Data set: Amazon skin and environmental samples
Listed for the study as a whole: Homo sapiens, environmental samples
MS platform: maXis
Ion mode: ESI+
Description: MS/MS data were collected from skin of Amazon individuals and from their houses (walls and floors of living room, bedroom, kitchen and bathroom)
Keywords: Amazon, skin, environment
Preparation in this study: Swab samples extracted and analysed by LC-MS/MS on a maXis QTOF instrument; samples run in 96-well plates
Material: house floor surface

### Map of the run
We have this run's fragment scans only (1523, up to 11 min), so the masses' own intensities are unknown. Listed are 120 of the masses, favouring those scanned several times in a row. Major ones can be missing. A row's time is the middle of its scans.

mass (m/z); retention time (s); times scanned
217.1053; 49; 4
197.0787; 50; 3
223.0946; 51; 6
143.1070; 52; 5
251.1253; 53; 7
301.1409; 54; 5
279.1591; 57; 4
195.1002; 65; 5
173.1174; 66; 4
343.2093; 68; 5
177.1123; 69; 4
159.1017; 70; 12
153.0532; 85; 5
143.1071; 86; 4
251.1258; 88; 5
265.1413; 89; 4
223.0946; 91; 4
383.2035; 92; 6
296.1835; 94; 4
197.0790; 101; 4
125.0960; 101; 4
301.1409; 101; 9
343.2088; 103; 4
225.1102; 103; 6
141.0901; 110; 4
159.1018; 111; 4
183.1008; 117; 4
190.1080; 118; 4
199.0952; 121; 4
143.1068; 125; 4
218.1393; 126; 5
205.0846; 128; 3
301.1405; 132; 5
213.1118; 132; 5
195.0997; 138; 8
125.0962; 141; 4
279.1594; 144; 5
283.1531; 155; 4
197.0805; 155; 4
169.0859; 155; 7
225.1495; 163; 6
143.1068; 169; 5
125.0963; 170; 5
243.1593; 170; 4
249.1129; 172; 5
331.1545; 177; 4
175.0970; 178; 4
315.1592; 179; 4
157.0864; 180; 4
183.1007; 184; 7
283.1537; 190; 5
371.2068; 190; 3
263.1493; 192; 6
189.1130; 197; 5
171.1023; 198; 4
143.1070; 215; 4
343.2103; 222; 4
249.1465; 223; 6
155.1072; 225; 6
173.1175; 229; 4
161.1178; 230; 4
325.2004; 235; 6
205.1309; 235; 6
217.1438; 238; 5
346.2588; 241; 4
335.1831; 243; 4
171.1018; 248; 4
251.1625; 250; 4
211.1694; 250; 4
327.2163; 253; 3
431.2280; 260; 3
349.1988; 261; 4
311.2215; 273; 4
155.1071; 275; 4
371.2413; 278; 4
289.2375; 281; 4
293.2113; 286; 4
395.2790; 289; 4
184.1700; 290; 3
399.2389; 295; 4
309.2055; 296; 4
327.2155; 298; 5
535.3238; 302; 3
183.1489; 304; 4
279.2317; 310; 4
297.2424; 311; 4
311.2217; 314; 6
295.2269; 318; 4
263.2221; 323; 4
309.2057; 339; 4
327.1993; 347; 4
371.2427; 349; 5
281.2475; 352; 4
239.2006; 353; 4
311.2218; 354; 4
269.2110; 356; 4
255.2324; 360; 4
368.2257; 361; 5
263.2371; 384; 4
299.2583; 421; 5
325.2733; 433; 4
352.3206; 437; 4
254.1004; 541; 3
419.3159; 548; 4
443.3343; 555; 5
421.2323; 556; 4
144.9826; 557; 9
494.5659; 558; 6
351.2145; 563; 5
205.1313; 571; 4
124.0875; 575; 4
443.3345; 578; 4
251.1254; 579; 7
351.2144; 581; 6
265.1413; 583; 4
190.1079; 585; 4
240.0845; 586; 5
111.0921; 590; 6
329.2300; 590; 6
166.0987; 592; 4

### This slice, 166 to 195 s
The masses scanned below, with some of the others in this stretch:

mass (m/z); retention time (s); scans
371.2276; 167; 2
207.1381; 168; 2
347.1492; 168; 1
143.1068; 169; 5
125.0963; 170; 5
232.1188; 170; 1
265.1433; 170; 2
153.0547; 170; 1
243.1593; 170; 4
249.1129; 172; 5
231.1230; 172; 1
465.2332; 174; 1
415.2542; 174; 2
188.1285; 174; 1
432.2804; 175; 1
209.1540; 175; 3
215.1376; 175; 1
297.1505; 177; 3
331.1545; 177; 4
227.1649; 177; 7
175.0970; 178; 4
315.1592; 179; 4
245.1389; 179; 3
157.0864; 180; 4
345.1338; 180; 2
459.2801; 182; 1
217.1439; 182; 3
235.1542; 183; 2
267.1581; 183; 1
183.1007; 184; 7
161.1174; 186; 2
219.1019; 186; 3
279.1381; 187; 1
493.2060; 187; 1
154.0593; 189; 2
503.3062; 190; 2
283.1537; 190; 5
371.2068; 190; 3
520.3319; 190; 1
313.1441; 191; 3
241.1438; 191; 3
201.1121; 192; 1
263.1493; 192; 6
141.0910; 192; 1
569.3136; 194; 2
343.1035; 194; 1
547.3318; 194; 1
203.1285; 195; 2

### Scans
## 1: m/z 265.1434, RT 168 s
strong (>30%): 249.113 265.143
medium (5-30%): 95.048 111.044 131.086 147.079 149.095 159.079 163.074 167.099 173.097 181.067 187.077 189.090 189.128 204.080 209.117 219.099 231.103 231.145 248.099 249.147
Composition C15H21O4+; not identified further. Confidence 0.98.
Fragment ions: 95.048 C6H7O+; 111.044 C6H7O2+; 131.086 C10H11+; 147.079 C10H11O+; 149.095 C10H13O+; 173.097 C12H13O+; 189.090 C12H13O2+; 189.128 C13H17O+; 209.117 C12H17O3+; 231.103 C14H15O3+; 249.113 C14H17O4+; 265.143 C15H21O4+ precursor

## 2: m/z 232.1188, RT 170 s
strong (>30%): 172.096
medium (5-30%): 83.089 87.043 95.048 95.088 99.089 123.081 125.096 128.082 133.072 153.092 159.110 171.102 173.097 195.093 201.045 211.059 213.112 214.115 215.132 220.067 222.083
Composition C10H18NO5+; not identified further. Confidence 0.95.
Fragment ions: 87.043 C4H7O2+; 95.048 C6H7O+; 123.081 C8H11O+; 125.096 C8H13O+; 153.092 C9H13O2+; 171.102 C9H15O3+; 172.096 C8H14NO3+

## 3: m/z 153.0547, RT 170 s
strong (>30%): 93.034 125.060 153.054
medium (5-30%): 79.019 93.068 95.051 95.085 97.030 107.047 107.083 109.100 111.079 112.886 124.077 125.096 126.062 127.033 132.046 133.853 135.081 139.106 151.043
C8H9O3+; most likely C8H8O3 as [M+H]+. No structure assigned.

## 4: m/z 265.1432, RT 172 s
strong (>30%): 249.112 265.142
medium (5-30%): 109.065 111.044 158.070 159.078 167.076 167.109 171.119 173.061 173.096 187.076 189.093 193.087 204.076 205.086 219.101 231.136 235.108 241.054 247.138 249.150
C15H21O4+; most likely C15H20O4 as [M+H]+. No structure assigned. Confidence 0.74.
Fragment ions: 109.065 C7H9O+; 111.044 C6H7O2+; 173.096 C12H13O+; 187.076 C12H11O2+; 193.087 C11H13O3+; 205.086 C12H13O3+; 219.101 C13H15O3+; 249.112 C14H17O4+; 265.142 C15H21O4+ precursor

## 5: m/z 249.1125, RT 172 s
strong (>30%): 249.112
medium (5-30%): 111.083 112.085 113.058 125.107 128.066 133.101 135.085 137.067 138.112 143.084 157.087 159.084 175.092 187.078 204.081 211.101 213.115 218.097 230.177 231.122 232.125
Ion formula probably C14H17O4+. This scan alone may not settle the call. Much of the strong signal is not assigned to this ion.

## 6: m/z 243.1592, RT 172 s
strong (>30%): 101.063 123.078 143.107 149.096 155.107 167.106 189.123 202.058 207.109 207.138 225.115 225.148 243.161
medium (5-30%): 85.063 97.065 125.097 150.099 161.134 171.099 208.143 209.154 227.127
Ion formula probably C13H23O4+. Much of the strong signal is not assigned to this ion.

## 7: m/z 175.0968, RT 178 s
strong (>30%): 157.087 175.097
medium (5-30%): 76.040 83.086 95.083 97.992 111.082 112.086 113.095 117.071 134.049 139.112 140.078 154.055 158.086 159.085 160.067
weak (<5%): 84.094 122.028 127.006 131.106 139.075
C8H15O4+; most likely C8H14O4 as [M+H]+. No structure assigned. Confidence 0.95.
Fragment ions: 83.086 C6H11+; 113.095 C7H13O+; 131.106 C7H15O2+; 139.075 C8H11O2+; 157.087 C8H13O3+; 175.097 C8H15O4+ precursor

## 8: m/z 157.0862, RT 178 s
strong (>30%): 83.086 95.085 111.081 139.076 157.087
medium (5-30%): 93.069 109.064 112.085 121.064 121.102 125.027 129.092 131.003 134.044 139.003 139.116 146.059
Elutes with scan 7, and the two masses fit one molecule, C8H14O4, as [M+H]+ there and [M+H-H2O]+ here. The ion is then C8H13O3+.
Fragment ions: 83.086 C6H11+; 93.069 C7H9+; 95.085 C7H11+; 109.064 C7H9O+; 111.081 C7H11O+; 121.064 C8H9O+; 139.076 C8H11O2+; 157.087 C8H13O3+ precursor
Ranked candidates: Suberic acid, O=C(O)CCCCCCC(=O)O as [M+H-H2O]+ (14%); 3,3,5-trimethyloxane-2,6-dione, CC1CC(C)(C)C(=O)OC1=O as [M+H]+ (7%); 3,3,5,5-tetramethyloxolane-2,4-dione, CC1(C)OC(=O)C(C)(C)C1=O as [M+H]+ (4%); not listed (75%)

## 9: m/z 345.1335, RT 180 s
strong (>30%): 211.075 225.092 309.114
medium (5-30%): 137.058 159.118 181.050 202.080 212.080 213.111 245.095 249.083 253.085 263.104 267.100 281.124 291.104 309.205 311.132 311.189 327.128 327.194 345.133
C19H21O6+; most likely C19H20O6 as [M+H]+. No structure assigned.

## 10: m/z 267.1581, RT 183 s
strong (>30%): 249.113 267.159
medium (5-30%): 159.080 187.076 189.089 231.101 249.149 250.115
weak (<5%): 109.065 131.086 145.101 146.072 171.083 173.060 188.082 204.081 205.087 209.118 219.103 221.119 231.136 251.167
Ion formula probably C15H23O4+. This scan alone may not settle the call. Much of the strong signal is not assigned to this ion.

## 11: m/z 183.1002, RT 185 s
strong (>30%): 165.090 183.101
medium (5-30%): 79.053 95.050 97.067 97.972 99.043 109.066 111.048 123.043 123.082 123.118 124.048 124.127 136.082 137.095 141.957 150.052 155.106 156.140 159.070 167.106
Neutral losses: H2O to 165.090, CO to 155.106, CH2O2 to 137.095.

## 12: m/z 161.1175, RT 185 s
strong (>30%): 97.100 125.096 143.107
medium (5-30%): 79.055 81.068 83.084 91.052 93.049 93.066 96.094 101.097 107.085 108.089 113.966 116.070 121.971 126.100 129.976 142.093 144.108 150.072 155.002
Composition C8H17O3+; not identified further. This scan alone may not settle the call. Confidence 0.98.
Fragment ions: 79.055 C6H7+; 107.085 C8H11+; 125.096 C8H13O+; 143.107 C8H15O2+
Ranked candidates for C8H16O3 [M+H]+: 3-Hydroxyoctanoic acid, CCCCCC(O)CC(=O)O (8%); 1-[(2S,5R)-5-[(1R)-1-hydroxyethyl]oxolan-2-yl]ethanol, CC(O)C1CCC(C(C)O)O1 (4%); not listed (88%)

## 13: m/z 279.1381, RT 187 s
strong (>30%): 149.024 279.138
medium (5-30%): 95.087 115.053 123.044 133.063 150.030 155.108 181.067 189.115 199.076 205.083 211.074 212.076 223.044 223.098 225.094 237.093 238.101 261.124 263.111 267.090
Ion formula probably C19H19O2+. This scan alone may not settle the call.

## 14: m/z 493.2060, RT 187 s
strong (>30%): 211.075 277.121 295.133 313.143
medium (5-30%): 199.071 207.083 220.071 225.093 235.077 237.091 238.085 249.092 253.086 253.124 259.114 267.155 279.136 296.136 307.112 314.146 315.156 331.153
Neutral losses: C6H10O5 to 331.153, C6H12O6 to 313.143.

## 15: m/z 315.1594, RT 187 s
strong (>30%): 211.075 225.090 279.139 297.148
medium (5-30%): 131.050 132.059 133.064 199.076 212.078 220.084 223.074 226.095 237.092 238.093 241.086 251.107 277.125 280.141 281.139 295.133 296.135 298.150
Composition C19H23O4+; not identified further. Confidence 1.00.
Fragment ions: 131.050 C9H7O+; 133.064 C9H9O+; 199.076 C13H11O2+; 211.075 C14H11O2+; 225.090 C15H13O2+; 237.092 C16H13O2+; 241.086 C15H13O3+; 251.107 C17H15O2+; 279.139 C19H19O2+; 297.148 C19H21O3+

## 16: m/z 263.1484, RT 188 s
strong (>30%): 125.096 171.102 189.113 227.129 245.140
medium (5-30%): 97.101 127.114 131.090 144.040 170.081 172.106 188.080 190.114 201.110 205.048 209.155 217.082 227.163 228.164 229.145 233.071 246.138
Tentatively the lipid MG 9:1;O2 (C12H22O6, [M+H]+). This scan alone may not settle the call. Confidence 0.69.
Fragment ions: 97.101 C7H13+; 125.096 C8H13O+; 171.102 C9H15O3+; 189.113 C9H17O4+; 227.129 C12H19O4+; 245.140 C12H21O5+

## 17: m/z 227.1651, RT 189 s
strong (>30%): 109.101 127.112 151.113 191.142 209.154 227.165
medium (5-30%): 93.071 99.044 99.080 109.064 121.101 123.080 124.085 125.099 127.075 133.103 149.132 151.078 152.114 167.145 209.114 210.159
Composition C13H23O3+; not identified further. Confidence 1.00.
Fragment ions: 93.071 C7H9+; 99.044 C5H7O2+; 99.080 C6H11O+; 109.064 C7H9O+; 109.101 C8H13+; 121.101 C9H13+; 123.080 C8H11O+; 127.075 C7H11O2+; 127.112 C8H15O+; 149.132 C11H17+; 151.113 C10H15O+; 191.142 C13H19O+; 209.154 C13H21O2+; 227.165 C13H23O3+ precursor

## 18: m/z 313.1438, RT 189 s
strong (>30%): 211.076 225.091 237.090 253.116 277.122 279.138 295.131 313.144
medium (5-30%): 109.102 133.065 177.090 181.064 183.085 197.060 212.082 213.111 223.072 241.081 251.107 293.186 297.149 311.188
C19H21O4+; most likely C19H20O4 as [M+H]+. No structure assigned.

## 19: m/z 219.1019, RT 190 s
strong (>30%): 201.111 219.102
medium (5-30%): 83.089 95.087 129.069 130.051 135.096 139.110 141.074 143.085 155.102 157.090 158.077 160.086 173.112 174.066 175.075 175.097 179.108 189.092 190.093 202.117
Ion formula probably C13H15O3+. Much of the strong signal is not assigned to this ion.

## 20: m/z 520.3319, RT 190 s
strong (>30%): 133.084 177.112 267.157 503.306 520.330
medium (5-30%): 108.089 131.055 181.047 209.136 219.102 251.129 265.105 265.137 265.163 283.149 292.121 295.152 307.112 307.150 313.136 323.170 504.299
Ion formula probably C22H50NO12+. This scan alone may not settle the call.

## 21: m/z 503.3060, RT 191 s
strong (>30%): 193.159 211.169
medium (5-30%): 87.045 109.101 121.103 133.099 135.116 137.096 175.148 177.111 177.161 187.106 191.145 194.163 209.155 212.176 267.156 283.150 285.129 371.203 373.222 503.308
Likely undecaethylene glycol, OCCOCCOCCOCCOCCOCCOCCOCCOCCOCCOCCO (C22H46O12, [M+H]+). Confidence 0.76. Likely class: Organooxygen compounds. This scan alone may not settle the call.
Fragment ions: 87.045 C4H7O2+; 109.101 C8H13+; 135.116 C10H15+; 137.096 C9H13O+; 175.148 C13H19+; 177.111 C8H17O4+; 193.159 C13H21O+; 209.155 C13H21O2+; 211.169 C13H23O2+; 373.222 C19H33O7+; 503.308 C22H47O12+ precursor
Ranked candidates for C22H46O12 [M+H]+: undecaethylene glycol, OCCOCCOCCOCCOCCOCCOCCOCCOCCOCCOCCO (76%); not listed (24%)

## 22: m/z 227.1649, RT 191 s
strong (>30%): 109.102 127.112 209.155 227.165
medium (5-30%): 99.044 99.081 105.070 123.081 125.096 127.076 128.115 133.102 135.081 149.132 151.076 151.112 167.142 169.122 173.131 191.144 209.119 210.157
C13H23O3+; most likely C13H22O3 as [M+H]+. No structure assigned. Confidence 0.95.
Fragment ions: 99.044 C5H7O2+; 99.081 C6H11O+; 105.070 C8H9+; 123.081 C8H11O+; 125.096 C8H13O+; 127.076 C7H11O2+; 127.112 C8H15O+; 149.132 C11H17+; 151.112 C10H15O+; 167.142 C11H19O+; 169.122 C10H17O2+; 191.144 C13H19O+; 209.155 C13H21O2+; 227.165 C13H23O3+ precursor

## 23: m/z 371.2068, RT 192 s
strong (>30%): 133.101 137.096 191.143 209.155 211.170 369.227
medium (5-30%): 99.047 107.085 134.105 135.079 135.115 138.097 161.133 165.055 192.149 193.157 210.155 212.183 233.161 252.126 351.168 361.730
Composition C19H31O7+; not identified further.

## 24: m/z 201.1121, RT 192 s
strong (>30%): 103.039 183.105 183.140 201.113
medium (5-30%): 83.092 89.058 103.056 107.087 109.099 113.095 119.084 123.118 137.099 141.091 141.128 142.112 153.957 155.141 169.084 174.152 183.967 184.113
Ion formula probably C10H17O4+. Much of the strong signal is not assigned to this ion.

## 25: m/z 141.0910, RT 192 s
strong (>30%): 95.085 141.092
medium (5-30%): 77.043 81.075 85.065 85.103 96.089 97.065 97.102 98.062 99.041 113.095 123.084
C8H13O2+; most likely C8H12O2 as [M+H]+. No structure assigned.

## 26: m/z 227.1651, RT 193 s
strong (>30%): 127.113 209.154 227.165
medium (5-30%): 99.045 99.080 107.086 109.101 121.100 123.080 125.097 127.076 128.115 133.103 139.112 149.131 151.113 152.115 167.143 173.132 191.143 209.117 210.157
Composition C13H23O3+; not identified further. Confidence 1.00.
Fragment ions: 99.045 C5H7O2+; 99.080 C6H11O+; 107.086 C8H11+; 109.101 C8H13+; 121.100 C9H13+; 123.080 C8H11O+; 125.097 C8H13O+; 127.076 C7H11O2+; 127.113 C8H15O+; 139.112 C9H15O+; 151.113 C10H15O+; 167.143 C11H19O+; 173.132 C13H17+; 191.143 C13H19O+; 209.154 C13H21O2+; 227.165 C13H23O3+ precursor

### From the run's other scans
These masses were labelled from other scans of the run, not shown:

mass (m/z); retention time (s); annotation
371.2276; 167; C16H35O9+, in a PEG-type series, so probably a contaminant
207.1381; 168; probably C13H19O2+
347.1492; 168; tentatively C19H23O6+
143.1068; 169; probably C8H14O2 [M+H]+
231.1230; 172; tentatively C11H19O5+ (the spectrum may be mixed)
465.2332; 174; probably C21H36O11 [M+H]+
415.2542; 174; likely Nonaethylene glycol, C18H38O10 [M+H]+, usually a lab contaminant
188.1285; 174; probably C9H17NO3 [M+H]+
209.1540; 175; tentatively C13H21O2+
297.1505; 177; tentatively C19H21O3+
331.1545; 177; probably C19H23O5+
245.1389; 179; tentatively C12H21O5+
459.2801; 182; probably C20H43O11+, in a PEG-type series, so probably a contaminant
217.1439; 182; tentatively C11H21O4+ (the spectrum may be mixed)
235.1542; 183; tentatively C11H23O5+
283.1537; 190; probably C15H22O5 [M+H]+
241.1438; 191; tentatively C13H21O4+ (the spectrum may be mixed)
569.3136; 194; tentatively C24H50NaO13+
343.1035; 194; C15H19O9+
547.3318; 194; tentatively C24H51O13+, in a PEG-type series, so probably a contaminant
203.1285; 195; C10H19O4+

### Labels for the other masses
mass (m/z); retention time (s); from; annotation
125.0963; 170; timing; probably [M+H-H2O]+ of the molecule that gives 143.1068 (C8H14O2)
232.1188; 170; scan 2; C10H18NO5+
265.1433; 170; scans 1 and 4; probably C15H20O4 [M+H]+
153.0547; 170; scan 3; probably C8H8O3 [M+H]+
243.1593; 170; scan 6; tentatively C13H23O4+ (the spectrum may be mixed)
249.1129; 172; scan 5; tentatively C14H17O4+ (the spectrum may be mixed)
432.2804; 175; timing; probably [M+NH4]+ of the molecule that gives 415.2542 (likely Nonaethylene glycol), usually a lab contaminant
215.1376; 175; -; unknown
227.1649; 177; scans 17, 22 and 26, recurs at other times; probably C13H22O3 [M+H]+ (perhaps background, or a peak's tail)
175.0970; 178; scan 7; probably C8H14O4 [M+H]+
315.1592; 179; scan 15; C19H23O4+
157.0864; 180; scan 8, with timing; probably [M+H-H2O]+ of the molecule that gives 175.0970 (C8H14O4)
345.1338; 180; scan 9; probably C19H20O6 [M+H]+
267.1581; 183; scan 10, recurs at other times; tentatively C15H23O4+ (the spectrum may be mixed) (perhaps background, or a peak's tail)
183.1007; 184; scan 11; unknown
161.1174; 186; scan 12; probably C8H17O3+
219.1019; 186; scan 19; tentatively C13H15O3+ (the spectrum may be mixed)
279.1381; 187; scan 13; tentatively C19H19O2+
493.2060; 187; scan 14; unknown
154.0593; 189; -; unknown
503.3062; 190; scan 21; likely undecaethylene glycol, C22H46O12 [M+H]+, usually a lab contaminant
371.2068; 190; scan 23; probably C19H31O7+
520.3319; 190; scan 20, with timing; probably [M+NH4]+ of the molecule that gives 503.3062 (likely undecaethylene glycol), usually a lab contaminant
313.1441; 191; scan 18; probably C19H20O4 [M+H]+
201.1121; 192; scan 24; tentatively C10H17O4+ (the spectrum may be mixed)
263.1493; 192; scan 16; tentatively MG 9:1;O2, C12H22O6 [M+H]+
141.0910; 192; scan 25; probably C8H12O2 [M+H]+

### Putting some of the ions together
- At 169 s, 2 masses probably come from one molecule, C8H14O2: 143.1068 [M+H]+ and 125.0963 [M+H-H2O]+.
- At 174 s, 2 masses probably come from one molecule, likely Nonaethylene glycol (C18H38O10), usually a lab contaminant: 415.2542 [M+H]+ and 432.2804 [M+NH4]+.
- At 178 s, 2 masses probably come from one molecule, C8H14O4: 175.0970 [M+H]+ and 157.0864 [M+H-H2O]+.
- At 190 s, 2 masses probably come from one molecule, likely undecaethylene glycol (C22H46O12), usually a lab contaminant: 503.3062 [M+H]+ and 520.3319 [M+NH4]+.